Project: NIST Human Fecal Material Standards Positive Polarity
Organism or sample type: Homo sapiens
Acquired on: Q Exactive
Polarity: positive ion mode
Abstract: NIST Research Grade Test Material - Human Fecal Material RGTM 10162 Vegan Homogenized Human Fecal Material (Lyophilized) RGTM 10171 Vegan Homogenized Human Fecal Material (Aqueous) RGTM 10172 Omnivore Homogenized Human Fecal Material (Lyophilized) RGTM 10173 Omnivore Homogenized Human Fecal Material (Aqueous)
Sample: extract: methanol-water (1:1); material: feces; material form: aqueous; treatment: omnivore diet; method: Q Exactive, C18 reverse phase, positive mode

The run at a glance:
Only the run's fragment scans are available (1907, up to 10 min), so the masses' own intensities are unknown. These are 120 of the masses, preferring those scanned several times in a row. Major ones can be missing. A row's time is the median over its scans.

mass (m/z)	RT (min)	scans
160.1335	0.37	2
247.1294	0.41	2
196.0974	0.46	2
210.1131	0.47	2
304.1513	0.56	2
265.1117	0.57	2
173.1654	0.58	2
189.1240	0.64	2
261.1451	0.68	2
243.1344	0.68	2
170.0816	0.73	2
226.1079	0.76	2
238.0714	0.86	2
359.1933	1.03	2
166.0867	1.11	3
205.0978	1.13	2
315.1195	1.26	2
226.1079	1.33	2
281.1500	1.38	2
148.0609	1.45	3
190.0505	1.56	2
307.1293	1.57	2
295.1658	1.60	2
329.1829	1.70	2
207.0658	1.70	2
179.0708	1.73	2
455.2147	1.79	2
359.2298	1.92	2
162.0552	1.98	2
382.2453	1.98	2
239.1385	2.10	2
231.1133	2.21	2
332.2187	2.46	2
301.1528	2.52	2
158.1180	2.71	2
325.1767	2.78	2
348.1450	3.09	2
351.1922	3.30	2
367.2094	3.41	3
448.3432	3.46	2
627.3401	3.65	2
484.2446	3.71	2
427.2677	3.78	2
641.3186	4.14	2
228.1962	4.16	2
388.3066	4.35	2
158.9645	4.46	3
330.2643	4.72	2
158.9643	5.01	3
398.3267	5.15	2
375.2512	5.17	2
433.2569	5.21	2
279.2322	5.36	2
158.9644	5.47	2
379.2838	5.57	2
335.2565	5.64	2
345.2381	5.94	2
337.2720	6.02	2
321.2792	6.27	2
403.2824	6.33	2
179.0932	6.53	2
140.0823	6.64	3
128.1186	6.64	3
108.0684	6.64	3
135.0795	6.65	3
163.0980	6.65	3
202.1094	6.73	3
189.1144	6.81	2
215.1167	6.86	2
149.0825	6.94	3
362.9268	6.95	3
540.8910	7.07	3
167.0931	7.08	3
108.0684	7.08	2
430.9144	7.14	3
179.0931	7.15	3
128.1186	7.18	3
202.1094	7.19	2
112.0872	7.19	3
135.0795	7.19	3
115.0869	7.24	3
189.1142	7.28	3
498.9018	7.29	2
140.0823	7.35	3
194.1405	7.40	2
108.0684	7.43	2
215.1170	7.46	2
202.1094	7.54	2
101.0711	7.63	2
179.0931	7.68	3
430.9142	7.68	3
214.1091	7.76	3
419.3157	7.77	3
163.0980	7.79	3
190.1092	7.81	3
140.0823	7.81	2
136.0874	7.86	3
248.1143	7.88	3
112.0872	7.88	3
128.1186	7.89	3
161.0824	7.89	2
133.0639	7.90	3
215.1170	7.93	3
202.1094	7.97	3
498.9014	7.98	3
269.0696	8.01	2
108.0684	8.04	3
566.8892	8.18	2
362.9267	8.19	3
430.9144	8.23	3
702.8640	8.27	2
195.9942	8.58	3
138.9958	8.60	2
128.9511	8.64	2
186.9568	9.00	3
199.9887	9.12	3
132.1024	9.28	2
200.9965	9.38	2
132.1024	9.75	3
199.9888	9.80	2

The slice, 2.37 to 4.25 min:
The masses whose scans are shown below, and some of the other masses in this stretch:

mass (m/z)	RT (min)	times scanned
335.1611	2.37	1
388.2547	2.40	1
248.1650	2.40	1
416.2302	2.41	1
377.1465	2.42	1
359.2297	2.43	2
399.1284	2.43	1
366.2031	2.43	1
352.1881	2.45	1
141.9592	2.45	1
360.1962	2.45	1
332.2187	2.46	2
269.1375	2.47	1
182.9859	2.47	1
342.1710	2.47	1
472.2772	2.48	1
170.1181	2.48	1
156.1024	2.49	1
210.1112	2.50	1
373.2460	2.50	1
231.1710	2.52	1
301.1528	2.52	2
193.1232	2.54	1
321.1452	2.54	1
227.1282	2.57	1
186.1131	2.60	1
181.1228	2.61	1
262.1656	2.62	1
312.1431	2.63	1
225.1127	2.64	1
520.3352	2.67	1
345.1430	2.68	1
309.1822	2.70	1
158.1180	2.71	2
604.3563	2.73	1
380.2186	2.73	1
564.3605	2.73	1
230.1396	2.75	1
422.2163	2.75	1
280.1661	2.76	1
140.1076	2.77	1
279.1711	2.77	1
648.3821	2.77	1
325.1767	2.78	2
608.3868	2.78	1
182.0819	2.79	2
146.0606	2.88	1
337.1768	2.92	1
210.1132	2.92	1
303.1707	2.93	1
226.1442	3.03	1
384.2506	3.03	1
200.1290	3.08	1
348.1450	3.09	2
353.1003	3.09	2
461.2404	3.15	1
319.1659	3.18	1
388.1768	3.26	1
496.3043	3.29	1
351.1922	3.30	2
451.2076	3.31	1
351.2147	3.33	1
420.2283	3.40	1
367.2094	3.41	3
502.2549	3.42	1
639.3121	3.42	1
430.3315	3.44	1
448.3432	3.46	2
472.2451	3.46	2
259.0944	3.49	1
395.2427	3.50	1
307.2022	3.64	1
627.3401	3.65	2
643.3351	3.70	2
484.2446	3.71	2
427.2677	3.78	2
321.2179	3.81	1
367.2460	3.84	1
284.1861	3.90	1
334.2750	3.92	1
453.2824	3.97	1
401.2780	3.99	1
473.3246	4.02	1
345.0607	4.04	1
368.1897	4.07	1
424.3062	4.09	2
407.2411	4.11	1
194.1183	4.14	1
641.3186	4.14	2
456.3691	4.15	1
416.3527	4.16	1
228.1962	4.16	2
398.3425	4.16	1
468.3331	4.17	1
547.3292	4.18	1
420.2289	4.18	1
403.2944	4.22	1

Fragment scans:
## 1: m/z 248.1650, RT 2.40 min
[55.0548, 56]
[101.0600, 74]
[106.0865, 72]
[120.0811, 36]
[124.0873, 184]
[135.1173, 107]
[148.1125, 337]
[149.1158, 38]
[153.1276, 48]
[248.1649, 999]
Ion formula probably C15H22NO2+.
Peak assignments: 55.0548: C4H7+ loss of C11H15NO2 | 101.0600: C5H9O2+ loss of C10H13N | 106.0865: C4H12NO2+ loss of C11H10 | 120.0811: C8H10N+ loss of C7H12O2 | 135.1173: C10H15+ loss of C5H7NO2 | 148.1125: C10H14N+ loss of C5H8O2 | 153.1276: C10H17O+ loss of C5H5NO | 248.1649: C15H22NO2+ (precursor)

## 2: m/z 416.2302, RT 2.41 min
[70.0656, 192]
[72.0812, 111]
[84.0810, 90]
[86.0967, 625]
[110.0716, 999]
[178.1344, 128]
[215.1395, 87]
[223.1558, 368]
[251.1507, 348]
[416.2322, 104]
[M+H]+ of C21H29N5O4; a weak lead is CC(C)CC(NC(=O)C(N)Cc1cnc[nH]1)C(=O)NC(Cc1ccccc1)C(=O)O or something close to it. Likely class: Polypeptides.
Peak assignments: 70.0656: C4H8N+ | 72.0812: C4H10N+ | 84.0810: C5H10N+ | 86.0967: C5H12N+ | 110.0716: C5H8N3+ | 178.1344: C10H16N3+ | 215.1395: C10H19N2O3+ | 223.1558: C11H19N4O+ loss of C10H11NO3 | 251.1507: C12H19N4O2+ loss of C9H11NO2 | 416.2322: C21H30N5O4+ (precursor)
Ranked candidates for C21H29N5O4 [M+H]+: 13% CC(C)CC(NC(=O)C(N)Cc1cnc[nH]1)C(=O)NC(Cc1ccccc1)C(=O)O | 9% CC(C)CC(N)C(=O)NC(Cc1cnc[nH]1)C(=O)NC(Cc1ccccc1)C(=O)O | 6% CCC(C)C(NC(=O)C(N)Cc1cnc[nH]1)C(=O)NC(Cc1ccccc1)C(=O)O | 72% not listed

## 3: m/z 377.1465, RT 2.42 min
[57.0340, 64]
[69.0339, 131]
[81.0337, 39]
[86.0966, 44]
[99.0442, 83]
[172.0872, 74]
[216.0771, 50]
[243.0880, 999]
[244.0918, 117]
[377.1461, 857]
Putatively Riboflavin (C17H20N4O6, [M+H]+): Cc1cc2nc3c(O)nc(=O)nc-3n(CC(O)C(O)C(O)CO)c2cc1C. Belongs to Organoheterocyclic compounds / Pteridines and derivatives.
Peak assignments: 57.0340: C3H5O+ | 69.0339: C4H5O+ | 81.0337: C5H5O+ | 99.0442: C5H7O2+ | 172.0872: C10H10N3+ | 216.0771: C11H10N3O2+ loss of C6H11NO4 | 377.1461: C17H21N4O6+ (precursor)

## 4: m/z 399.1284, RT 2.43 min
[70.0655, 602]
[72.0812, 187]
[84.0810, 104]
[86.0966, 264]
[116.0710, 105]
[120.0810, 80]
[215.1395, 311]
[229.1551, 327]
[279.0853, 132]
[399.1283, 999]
Elutes with scan 3, and the two masses fit one molecule, C17H20N4O6, as [M+H]+ there and [M+Na]+ here. Likely Riboflavin, Cc1cc2nc3c(=O)[nH]c(=O)nc-3n(CC(O)C(O)C(O)CO)c2cc1C (C17H20N4O6, [M+Na]+). Another ion of the same compound would help confirm this.
Peak assignments: 70.0655: C4H8N+ | 72.0812: C4H10N+ | 84.0810: C5H10N+ | 86.0966: C5H12N+ | 116.0710: C5H10NO2+ | 120.0810: C8H10N+ | 399.1283: C17H20N4NaO6+ (precursor)

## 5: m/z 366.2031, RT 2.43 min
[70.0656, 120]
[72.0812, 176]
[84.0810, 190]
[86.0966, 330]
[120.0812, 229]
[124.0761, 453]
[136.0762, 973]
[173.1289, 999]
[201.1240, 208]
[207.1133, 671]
[M+H]+ of C18H27N3O5; a weak lead is Thr-Val-Phe, CC(C)C(NC(=O)C(N)C(C)O)C(=O)NC(Cc1ccccc1)C(=O)O or something close to it. Likely class: Polypeptides.
Peak assignments: 70.0656: C4H8N+ | 72.0812: C4H10N+ | 84.0810: C5H10N+ | 86.0966: C5H12N+ | 120.0812: C8H10N+ | 124.0761: C7H10NO+ | 136.0762: C8H10NO+ | 173.1289: C8H17N2O2+ loss of C10H11NO3 | 201.1240: C9H17N2O3+ loss of C9H11NO2 | 207.1133: C11H15N2O2+ loss of C7H13NO3

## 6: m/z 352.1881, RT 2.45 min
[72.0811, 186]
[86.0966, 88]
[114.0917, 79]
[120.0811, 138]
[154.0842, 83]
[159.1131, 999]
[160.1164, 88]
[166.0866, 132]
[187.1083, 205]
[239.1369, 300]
[M+H]+ of C17H25N3O5; a weak lead is Ser-Val-Phe, CC(C)C(NC(=O)C(N)CO)C(=O)NC(Cc1ccccc1)C(=O)O or something close to it. Likely class: Polypeptides.
Peak assignments: 72.0811: C4H10N+ | 86.0966: C5H12N+ | 114.0917: C6H12NO+ | 120.0811: C8H10N+ | 159.1131: C7H15N2O2+ loss of C10H11NO3 | 166.0866: C9H12NO2+ loss of C8H14N2O3 | 187.1083: C8H15N2O3+ loss of C9H11NO2
Ranked candidates for C17H25N3O5 [M+H]+: 41% Ser-Val-Phe, CC(C)C(NC(=O)C(N)CO)C(=O)NC(Cc1ccccc1)C(=O)O | 59% not listed

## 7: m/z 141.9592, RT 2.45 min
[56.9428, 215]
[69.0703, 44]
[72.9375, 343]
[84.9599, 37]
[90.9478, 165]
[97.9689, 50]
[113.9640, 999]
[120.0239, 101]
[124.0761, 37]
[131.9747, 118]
Reads as inorganic or metal-containing ion.

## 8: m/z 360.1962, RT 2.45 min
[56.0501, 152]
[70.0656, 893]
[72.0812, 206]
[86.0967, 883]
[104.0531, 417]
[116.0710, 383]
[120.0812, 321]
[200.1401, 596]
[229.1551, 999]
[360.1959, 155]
Likely formula C16H29N3O4S ([M+H]+, ion C16H30N3O4S+). A better scan would help confirm this.
Peak assignments: 56.0501: C3H6N+ | 70.0656: C4H8N+ | 72.0812: C4H10N+ | 86.0967: C5H12N+ | 104.0531: C4H10NS+ | 116.0710: C5H10NO2+ | 120.0812: C8H10N+ | 200.1401: C9H18N3O2+ loss of C7H12O2S | 229.1551: C11H21N2O3+ loss of C5H9NOS | 360.1959: C16H30N3O4S+ (precursor)

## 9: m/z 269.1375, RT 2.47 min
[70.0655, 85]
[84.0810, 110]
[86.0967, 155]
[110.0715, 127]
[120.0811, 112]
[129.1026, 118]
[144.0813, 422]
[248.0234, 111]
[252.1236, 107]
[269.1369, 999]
By mass alone: 144.0813 C10H10N+, 129.1026 C6H13N2O+, 120.0811 C8H10N+, 110.0715 C5H8N3+, 86.0967 C5H12N+, 84.0810 C5H10N+, 70.0655 C4H8N+. Commonly read as 120.0811 (phenylalanine immonium), 110.0715 (histidine immonium), 86.0967 (leucine or isoleucine immonium), though other structures fit. No confident formula. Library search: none.

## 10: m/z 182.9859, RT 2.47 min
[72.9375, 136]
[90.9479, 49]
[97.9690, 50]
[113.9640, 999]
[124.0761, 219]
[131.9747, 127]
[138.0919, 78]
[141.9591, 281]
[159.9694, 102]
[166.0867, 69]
Reads as inorganic or metal-containing ion.

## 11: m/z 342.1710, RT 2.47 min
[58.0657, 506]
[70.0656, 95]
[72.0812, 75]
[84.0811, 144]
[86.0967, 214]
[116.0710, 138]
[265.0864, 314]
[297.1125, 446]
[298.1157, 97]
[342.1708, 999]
The ion is C20H24NO4+. Likely class: Aporphines.
Peak assignments: 58.0657: C3H8N+ | 70.0656: C4H8N+ | 72.0812: C4H10N+ | 84.0811: C5H10N+ | 86.0967: C5H12N+ | 116.0710: C5H10NO2+ | 265.0864: C17H13O3+ | 297.1125: C18H17O4+ loss of C2H7N | 342.1708: C20H24NO4+ (precursor)

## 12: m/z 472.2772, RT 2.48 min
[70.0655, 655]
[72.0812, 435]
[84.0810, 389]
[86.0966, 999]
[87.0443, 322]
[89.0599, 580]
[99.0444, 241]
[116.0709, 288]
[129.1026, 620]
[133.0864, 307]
The ion is C20H42NO11+. A better scan would help confirm this.
Peak assignments: 87.0443: C4H7O2+ | 89.0599: C4H9O2+ | 99.0444: C5H7O2+ | 133.0864: C6H13O3+

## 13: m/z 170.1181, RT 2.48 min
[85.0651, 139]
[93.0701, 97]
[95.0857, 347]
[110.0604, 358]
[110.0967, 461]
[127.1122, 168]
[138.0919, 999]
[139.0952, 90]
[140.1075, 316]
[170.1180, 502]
Likely formula C9H15NO2 ([M+H]+, ion C9H16NO2+).
Peak assignments: 85.0651: C5H9O+ loss of C4H7NO | 93.0701: C7H9+ loss of C2H7NO2 | 95.0857: C7H11+ loss of C2H5NO2 | 110.0604: C6H8NO+ loss of C3H8O | 110.0967: C7H12N+ loss of C2H4O2 | 127.1122: C8H15O+ loss of HNCO | 138.0919: C8H12NO+ loss of CH4O | 140.1075: C8H14NO+ loss of CH2O | 170.1180: C9H16NO2+ (precursor)

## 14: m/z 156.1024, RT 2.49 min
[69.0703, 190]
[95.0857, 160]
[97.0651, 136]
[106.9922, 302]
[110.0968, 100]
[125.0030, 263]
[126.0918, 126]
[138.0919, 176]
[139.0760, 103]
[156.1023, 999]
Likely formula C8H13NO2 ([M+H]+, ion C8H14NO2+).
Peak assignments: 69.0703: C5H9+ loss of C3H5NO2 | 95.0857: C7H11+ loss of CH3NO2 | 97.0651: C6H9O+ loss of C2H5NO | 110.0968: C7H12N+ loss of CH2O2 | 126.0918: C7H12NO+ loss of CH2O | 138.0919: C8H12NO+ loss of H2O | 139.0760: C8H11O2+ loss of NH3 | 156.1023: C8H14NO2+ (precursor)

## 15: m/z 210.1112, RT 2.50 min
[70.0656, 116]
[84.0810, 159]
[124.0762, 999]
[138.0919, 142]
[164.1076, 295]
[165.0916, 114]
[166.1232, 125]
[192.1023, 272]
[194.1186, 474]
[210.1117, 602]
By mass alone: 166.1232 C10H16NO+, 164.1076 C10H14NO+, 138.0919 C8H12NO+, 124.0762 C7H10NO+, 84.0810 C5H10N+, 70.0656 C4H8N+. Commonly read as 84.0810 (lysine or pipecolate immonium), though other structures fit. No confident formula. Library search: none.

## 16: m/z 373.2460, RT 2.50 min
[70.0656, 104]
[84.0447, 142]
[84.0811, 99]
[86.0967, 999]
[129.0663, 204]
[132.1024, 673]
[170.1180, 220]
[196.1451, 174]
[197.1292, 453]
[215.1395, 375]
Likely formula C17H32N4O5 ([M+H]+, ion C17H33N4O5+).
Peak assignments: 70.0656: C4H8N+ | 84.0447: C4H6NO+ | 84.0811: C5H10N+ | 86.0967: C5H12N+ | 129.0663: C5H9N2O2+ | 132.1024: C6H14NO2+ | 170.1180: C9H16NO2+ | 196.1451: C10H18N3O+ loss of C7H15NO4 | 197.1292: C10H17N2O2+ loss of C7H16N2O3 | 215.1395: C10H19N2O3+ loss of C7H14N2O2
Ranked candidates for C17H32N4O5 [M+H]+: 8% Gln-Ile-Leu, CCC(C)C(NC(=O)C(N)CCC(N)=O)C(=O)NC(CC(C)C)C(=O)O | 5% Gln-Leu-Ile, CCC(C)C(NC(=O)C(CC(C)C)NC(=O)C(N)CCC(N)=O)C(=O)O | 5% Gln-Leu-Leu, CC(C)CC(NC(=O)C(CC(C)C)NC(=O)C(N)CCC(N)=O)C(=O)O | 82% not listed

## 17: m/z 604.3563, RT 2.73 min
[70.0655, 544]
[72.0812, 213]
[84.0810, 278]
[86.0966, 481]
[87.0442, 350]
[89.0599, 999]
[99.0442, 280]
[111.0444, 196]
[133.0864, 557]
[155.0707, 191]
Ion formula probably C26H54NO14+.
Peak assignments: 87.0442: C4H7O2+ | 89.0599: C4H9O2+ | 99.0442: C5H7O2+ | 111.0444: C6H7O2+ | 133.0864: C6H13O3+ | 155.0707: C8H11O3+

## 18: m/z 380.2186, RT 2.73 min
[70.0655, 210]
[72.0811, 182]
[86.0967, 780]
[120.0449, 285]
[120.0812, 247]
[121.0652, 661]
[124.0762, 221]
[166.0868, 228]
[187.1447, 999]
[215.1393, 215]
[M+H]+ of C19H29N3O5; a weak lead is Ile-Thr-Phe, CCC(C)C(N)C(=O)NC(C(=O)NC(Cc1ccccc1)C(=O)O)C(C)O or something close to it. Likely class: Polypeptides.
Peak assignments: 70.0655: C4H8N+ | 72.0811: C4H10N+ | 86.0967: C5H12N+ | 120.0449: C7H6NO+ | 120.0812: C8H10N+ | 121.0652: C8H9O+ | 124.0762: C7H10NO+ | 166.0868: C9H12NO2+ | 187.1447: C9H19N2O2+ loss of C10H11NO3 | 215.1393: C10H19N2O3+ loss of C9H11NO2

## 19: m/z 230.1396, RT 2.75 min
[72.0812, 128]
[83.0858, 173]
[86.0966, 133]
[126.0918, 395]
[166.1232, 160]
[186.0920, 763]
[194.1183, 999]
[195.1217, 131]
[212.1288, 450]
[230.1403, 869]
Likely formula C11H19NO4 ([M+H]+, ion C11H20NO4+).
Peak assignments: 72.0812: C4H10N+ loss of C7H10O4 | 83.0858: C6H11+ loss of C5H9NO4 | 86.0966: C5H12N+ loss of C6H8O4 | 126.0918: C7H12NO+ loss of C4H8O3 | 166.1232: C10H16NO+ loss of CH2O2 + H2O | 194.1183: C11H16NO2+ loss of 2 H2O | 212.1288: C11H18NO3+ loss of H2O | 230.1403: C11H20NO4+ (precursor)

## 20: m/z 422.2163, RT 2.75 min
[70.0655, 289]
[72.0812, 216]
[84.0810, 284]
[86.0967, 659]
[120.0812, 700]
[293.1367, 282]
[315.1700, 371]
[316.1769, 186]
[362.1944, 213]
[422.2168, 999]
Ion formula probably C20H33NNaO7+. Another ion of the same compound would help confirm this.
Peak assignments: 70.0655: C4H8N+ | 72.0812: C4H10N+ | 84.0810: C5H10N+ | 86.0967: C5H12N+ | 120.0812: C8H10N+ | 293.1367: C14H22NaO5+ loss of C6H11NO2 | 316.1769: C15H26NO6+ loss of C5H7NaO | 362.1944: C18H29NNaO5+ loss of C2H4O2 | 422.2168: C20H33NNaO7+ (precursor)

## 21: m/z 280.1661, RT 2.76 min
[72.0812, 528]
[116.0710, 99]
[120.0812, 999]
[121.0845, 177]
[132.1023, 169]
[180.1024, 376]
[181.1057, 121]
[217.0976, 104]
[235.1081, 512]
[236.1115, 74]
Precursor loses C2H7N to 235.1081. Formula candidates: C14H22N3O3+, score 0.60. Top candidate: [M+H]+ of C14H21N3O3. Assuming C14H22N3O3+: assigned product ions: 235.1081 C12H15N2O3+, 217.0976 C12H13N2O2+, 180.1024 C10H14NO2+, 132.1023 C6H14NO2+, 120.0812 C8H10N+, 116.0710 C5H10NO2+, 72.0812 C4H10N+. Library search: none.

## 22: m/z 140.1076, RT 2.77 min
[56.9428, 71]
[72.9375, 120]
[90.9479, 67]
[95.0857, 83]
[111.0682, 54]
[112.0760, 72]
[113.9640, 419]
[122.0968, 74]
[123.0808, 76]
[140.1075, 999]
Ion formula probably C8H14NO+.

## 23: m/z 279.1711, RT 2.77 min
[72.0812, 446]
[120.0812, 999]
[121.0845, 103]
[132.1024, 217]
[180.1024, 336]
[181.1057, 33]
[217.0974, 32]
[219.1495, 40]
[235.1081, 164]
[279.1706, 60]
Likely formula C15H22N2O3 ([M+H]+, ion C15H23N2O3+). Likely class: Carboxylic acids and derivatives.
Peak assignments: 72.0812: C4H10N+ | 120.0812: C8H10N+ loss of C7H13NO3 | 132.1024: C6H14NO2+ loss of C9H9NO | 180.1024: C10H14NO2+ loss of C5H9NO | 219.1495: C13H19N2O+ loss of C2H4O2 | 235.1081: C12H15N2O3+ loss of C3H8 | 279.1706: C15H23N2O3+ (precursor)
Ranked candidates for C15H22N2O3 [M+H]+: 20% COC(=O)C(Cc1ccccc1)NC(=O)C(N)C(C)C | 80% not listed

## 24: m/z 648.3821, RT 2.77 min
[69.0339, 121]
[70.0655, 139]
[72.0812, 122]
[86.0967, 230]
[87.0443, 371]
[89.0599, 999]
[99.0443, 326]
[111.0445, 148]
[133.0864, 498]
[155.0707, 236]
Ion formula probably C28H58NO15+.
Peak assignments: 69.0339: C4H5O+ | 87.0443: C4H7O2+ | 89.0599: C4H9O2+ | 99.0443: C5H7O2+ | 111.0445: C6H7O2+ | 133.0864: C6H13O3+ | 155.0707: C8H11O3+

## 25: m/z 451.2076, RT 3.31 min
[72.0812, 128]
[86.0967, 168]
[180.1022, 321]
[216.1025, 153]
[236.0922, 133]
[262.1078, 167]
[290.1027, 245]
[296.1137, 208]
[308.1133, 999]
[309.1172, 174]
Ion formula probably C22H31N2O8+.
Peak assignments: 72.0812: C4H10N+ | 86.0967: C5H12N+ | 180.1022: C10H14NO2+ | 216.1025: C13H14NO2+ | 236.0922: C12H14NO4+ | 262.1078: C14H16NO4+ loss of C8H15NO4 | 290.1027: C15H16NO5+ loss of C7H15NO3 | 296.1137: C14H18NO6+ loss of C8H13NO2 | 308.1133: C15H18NO6+ loss of C7H13NO2

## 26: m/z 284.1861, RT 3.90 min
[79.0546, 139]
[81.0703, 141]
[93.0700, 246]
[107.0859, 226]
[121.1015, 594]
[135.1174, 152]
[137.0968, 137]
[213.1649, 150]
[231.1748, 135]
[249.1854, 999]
Likely formula C15H22O4 ([M+NH4]+, ion C15H26NO4+).
Peak assignments: 79.0546: C6H7+ | 81.0703: C6H9+ | 93.0700: C7H9+ loss of C8H17NO4 | 107.0859: C8H11+ loss of C7H15NO4 | 121.1015: C9H13+ loss of C6H13NO4 | 135.1174: C10H15+ loss of C5H11NO4 | 137.0968: C9H13O+ loss of C6H13NO3

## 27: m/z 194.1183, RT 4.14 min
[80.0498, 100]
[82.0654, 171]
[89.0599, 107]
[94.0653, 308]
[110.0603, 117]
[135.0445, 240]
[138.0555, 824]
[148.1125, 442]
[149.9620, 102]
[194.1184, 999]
Likely formula C11H15NO2 ([M+H]+, ion C11H16NO2+).
Peak assignments: 80.0498: C5H6N+ loss of C6H10O2 | 82.0654: C5H8N+ loss of C6H8O2 | 94.0653: C6H8N+ loss of C5H8O2 | 110.0603: C6H8NO+ loss of C5H8O | 135.0445: C8H7O2+ loss of C3H9N | 138.0555: C7H8NO2+ loss of C4H8 | 148.1125: C10H14N+ loss of CH2O2 | 194.1184: C11H16NO2+ (precursor)

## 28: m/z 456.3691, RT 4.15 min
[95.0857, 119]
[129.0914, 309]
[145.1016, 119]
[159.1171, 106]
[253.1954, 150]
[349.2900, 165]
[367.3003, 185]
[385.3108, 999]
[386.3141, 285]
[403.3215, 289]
[M+NH4]+ of C26H46O5; a weak lead is CC(O)C(O)CCC(C)C1CCC2C3C(O)CC4CC(O)CCC4(C)C3CC(O)C12C or something close to it. Likely class: Steroids and steroid derivatives.
Peak assignments: 95.0857: C7H11+ | 129.0914: C7H13O2+ | 145.1016: C11H13+ | 159.1171: C12H15+ | 367.3003: C26H39O+ | 385.3108: C26H41O2+ | 403.3215: C26H43O3+ loss of 2 H2O + NH3
Ranked candidates for C26H46O5 [M+NH4]+: 22% CC(O)C(O)CCC(C)C1CCC2C3C(O)CC4CC(O)CCC4(C)C3CC(O)C12C | 13% CC(CCC(O)CCO)C1CCC2C3C(O)CC4CC(O)CCC4(C)C3CC(O)C12C | 65% not listed

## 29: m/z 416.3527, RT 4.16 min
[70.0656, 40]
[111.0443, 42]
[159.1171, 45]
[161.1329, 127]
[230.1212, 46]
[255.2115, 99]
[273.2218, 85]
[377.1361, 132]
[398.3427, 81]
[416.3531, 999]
The ion is C27H46NO2+.
Peak assignments: 70.0656: C4H8N+ | 111.0443: C6H7O2+ | 159.1171: C12H15+ | 161.1329: C12H17+ | 255.2115: C19H27+ loss of C8H19NO2 | 273.2218: C19H29O+ loss of C8H17NO | 398.3427: C27H44NO+ loss of H2O | 416.3531: C27H46NO2+ (precursor)

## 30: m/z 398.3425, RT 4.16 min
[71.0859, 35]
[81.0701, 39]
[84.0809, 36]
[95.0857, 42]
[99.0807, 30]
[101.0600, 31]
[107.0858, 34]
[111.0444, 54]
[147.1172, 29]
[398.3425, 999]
Ion formula probably C27H44NO+.
Peak assignments: 71.0859: C5H11+ | 81.0701: C6H9+ | 84.0809: C5H10N+ | 95.0857: C7H11+ | 99.0807: C6H11O+ | 107.0858: C8H11+ | 147.1172: C11H15+ | 398.3425: C27H44NO+ (precursor)
Ranked candidates for C27H43NO [M+H]+: 13% CC(C)CCC(C)C1CCC2C3=C(CCC21C)C1(C)CCC(O)CC1(C#N)CC3 | 5% CC(C)CCCC(C)C1CCC2C3NC(=O)C=C4C=CCCC4(C)C3CCC12C | 4% CC(C)CCCCC1CCC2C3CC=C4CC(N=C=O)CCC4(C)C3CCC12C | 78% not listed

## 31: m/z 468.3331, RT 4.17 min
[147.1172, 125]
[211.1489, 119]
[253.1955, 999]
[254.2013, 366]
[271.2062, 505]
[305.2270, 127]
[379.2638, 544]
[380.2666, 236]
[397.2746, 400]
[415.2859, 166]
Likely formula C26H42O6 ([M+NH4]+, ion C26H46NO6+). Likely class: Steroids and steroid derivatives.
Peak assignments: 147.1172: C11H15+ | 211.1489: C16H19+ | 253.1955: C19H25+ | 305.2270: C23H29+ | 379.2638: C26H35O2+ | 397.2746: C26H37O3+ | 415.2859: C26H39O4+ loss of 2 H2O + NH3

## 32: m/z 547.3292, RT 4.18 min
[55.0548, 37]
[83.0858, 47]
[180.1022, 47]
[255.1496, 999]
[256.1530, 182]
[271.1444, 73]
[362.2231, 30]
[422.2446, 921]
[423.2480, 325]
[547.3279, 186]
Likely formula C32H42N4O4 ([M+H]+, ion C32H43N4O4+). Likely class: Tetrapyrroles and derivatives.
Peak assignments: 83.0858: C6H11+ | 180.1022: C10H14NO2+ | 255.1496: C16H19N2O+ | 271.1444: C16H19N2O2+ | 422.2446: C25H32N3O3+ loss of C7H11NO | 547.3279: C32H43N4O4+ (precursor)

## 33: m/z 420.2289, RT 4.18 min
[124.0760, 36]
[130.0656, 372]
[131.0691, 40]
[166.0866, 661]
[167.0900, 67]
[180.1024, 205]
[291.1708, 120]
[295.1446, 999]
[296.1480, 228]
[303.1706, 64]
Ion formula probably C25H30N3O3+.
Peak assignments: 130.0656: C9H8N+ | 166.0866: C9H12NO2+ | 180.1024: C10H14NO2+ | 291.1708: C16H23N2O3+ loss of C9H7N | 295.1446: C18H19N2O2+ loss of C7H11NO | 303.1706: C17H23N2O3+ loss of C8H7N

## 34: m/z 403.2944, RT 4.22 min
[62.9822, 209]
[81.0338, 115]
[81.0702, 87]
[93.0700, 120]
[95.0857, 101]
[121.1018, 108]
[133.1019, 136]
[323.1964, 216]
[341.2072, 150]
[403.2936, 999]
Likely formula C22H40N2O3 ([M+Na]+, ion C22H40N2NaO3+). Another ion of the same compound would help confirm this.
Peak assignments: 81.0338: C5H5O+ | 81.0702: C6H9+ | 93.0700: C7H9+ | 95.0857: C7H11+ | 121.1018: C9H13+ | 133.1019: C10H13+ | 403.2936: C22H40N2NaO3+ (precursor)

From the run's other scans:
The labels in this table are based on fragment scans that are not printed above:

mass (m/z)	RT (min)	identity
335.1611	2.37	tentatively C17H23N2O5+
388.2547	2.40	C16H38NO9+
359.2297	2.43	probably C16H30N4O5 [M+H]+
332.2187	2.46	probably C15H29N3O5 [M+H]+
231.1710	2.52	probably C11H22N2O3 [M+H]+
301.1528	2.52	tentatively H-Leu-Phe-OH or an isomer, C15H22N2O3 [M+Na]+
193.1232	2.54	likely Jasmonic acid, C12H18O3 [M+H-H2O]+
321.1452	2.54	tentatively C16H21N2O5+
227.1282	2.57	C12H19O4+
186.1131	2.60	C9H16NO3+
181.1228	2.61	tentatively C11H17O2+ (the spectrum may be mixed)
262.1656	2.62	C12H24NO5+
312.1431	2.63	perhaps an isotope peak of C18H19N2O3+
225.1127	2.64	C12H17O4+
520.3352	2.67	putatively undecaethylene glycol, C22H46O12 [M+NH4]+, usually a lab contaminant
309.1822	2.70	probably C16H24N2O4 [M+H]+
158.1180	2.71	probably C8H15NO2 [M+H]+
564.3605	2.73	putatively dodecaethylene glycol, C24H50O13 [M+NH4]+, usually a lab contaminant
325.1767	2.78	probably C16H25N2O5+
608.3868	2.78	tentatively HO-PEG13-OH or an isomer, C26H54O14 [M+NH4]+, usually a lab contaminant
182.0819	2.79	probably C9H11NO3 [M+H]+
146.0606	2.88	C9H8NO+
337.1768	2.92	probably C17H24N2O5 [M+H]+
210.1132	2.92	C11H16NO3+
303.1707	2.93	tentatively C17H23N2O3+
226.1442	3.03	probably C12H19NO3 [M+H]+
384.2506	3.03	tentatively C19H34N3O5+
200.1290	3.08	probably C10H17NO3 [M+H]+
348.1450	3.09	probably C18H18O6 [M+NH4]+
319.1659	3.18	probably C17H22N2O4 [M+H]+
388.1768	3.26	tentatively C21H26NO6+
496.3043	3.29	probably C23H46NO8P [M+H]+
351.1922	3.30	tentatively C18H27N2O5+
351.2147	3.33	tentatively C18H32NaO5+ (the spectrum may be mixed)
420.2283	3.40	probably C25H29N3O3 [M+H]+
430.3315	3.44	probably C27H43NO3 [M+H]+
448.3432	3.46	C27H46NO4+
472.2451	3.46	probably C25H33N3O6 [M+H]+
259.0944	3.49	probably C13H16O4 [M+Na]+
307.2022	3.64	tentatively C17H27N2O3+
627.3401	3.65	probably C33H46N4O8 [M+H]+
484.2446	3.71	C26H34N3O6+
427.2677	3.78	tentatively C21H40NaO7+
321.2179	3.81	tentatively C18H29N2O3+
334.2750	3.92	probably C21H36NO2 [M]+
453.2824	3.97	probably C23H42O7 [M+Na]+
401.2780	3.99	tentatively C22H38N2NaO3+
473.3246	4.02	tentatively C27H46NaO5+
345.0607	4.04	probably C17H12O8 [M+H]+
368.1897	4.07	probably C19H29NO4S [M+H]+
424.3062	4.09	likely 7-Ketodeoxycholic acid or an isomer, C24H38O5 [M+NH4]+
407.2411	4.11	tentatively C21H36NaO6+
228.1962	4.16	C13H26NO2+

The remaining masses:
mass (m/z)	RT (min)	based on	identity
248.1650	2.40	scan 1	tentatively C15H22NO2+
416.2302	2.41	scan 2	tentatively CC(C)CC(NC(=O)C(N)Cc1cnc[nH]1)C(=O)NC(Cc1ccccc1)C(=O)O or an isomer, C21H29N5O4 [M+H]+
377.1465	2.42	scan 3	putatively Riboflavin, C17H20N4O6 [M+H]+
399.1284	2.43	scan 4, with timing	probably [M+Na]+ of the molecule that gives 377.1465 (putatively Riboflavin)
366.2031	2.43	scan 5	tentatively Thr-Val-Phe or an isomer, C18H27N3O5 [M+H]+
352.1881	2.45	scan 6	tentatively Ser-Val-Phe or an isomer, C17H25N3O5 [M+H]+
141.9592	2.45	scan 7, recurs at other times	probably an inorganic or metal-containing ion (perhaps background, or a peak's tail)
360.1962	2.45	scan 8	probably C16H29N3O4S [M+H]+
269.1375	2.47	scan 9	unlabelled
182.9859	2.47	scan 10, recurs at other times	probably an inorganic or metal-containing ion (perhaps background, or a peak's tail)
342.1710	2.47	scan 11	C20H24NO4+
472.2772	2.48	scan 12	probably C20H42NO11+
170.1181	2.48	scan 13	probably C9H15NO2 [M+H]+
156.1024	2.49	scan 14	probably C8H13NO2 [M+H]+
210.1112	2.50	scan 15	unlabelled
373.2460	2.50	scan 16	probably C17H32N4O5 [M+H]+
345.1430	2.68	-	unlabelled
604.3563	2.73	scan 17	tentatively C26H54NO14+
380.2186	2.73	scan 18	tentatively Ile-Thr-Phe or an isomer, C19H29N3O5 [M+H]+
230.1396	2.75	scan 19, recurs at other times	probably C11H19NO4 [M+H]+ (perhaps background, or a peak's tail)
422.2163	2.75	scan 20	tentatively C20H33NNaO7+
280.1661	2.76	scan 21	unlabelled
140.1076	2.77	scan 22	tentatively C8H14NO+
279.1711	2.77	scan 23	probably C15H22N2O3 [M+H]+
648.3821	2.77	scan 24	tentatively C28H58NO15+
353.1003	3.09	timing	probably [M+Na]+ of the molecule that gives 348.1450 (C18H18O6)
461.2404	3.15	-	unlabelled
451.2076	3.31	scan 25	tentatively C22H31N2O8+
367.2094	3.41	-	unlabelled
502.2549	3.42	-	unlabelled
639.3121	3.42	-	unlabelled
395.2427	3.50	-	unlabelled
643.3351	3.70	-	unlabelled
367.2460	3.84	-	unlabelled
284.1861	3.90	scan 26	probably C15H22O4 [M+NH4]+
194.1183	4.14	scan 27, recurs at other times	probably C11H15NO2 [M+H]+ (perhaps background, or a peak's tail)
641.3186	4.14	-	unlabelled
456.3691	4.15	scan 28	tentatively CC(O)C(O)CCC(C)C1CCC2C3C(O)CC4CC(O)CCC4(C)C3CC(O)C12C or an isomer, C26H46O5 [M+NH4]+
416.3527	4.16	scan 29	C27H46NO2+
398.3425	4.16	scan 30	tentatively C27H44NO+
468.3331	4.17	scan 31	probably C26H42O6 [M+NH4]+
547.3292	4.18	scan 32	probably C32H42N4O4 [M+H]+
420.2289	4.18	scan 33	tentatively C25H30N3O3+
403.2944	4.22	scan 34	probably C22H40N2O3 [M+Na]+

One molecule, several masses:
- At 2.42 min, 2 masses probably come from one molecule, putatively Riboflavin (C17H20N4O6): 377.1465 [M+H]+ and 399.1284 [M+Na]+.
- At 3.09 min, 2 masses probably come from one molecule, C18H18O6: 348.1450 [M+NH4]+ and 353.1003 [M+Na]+.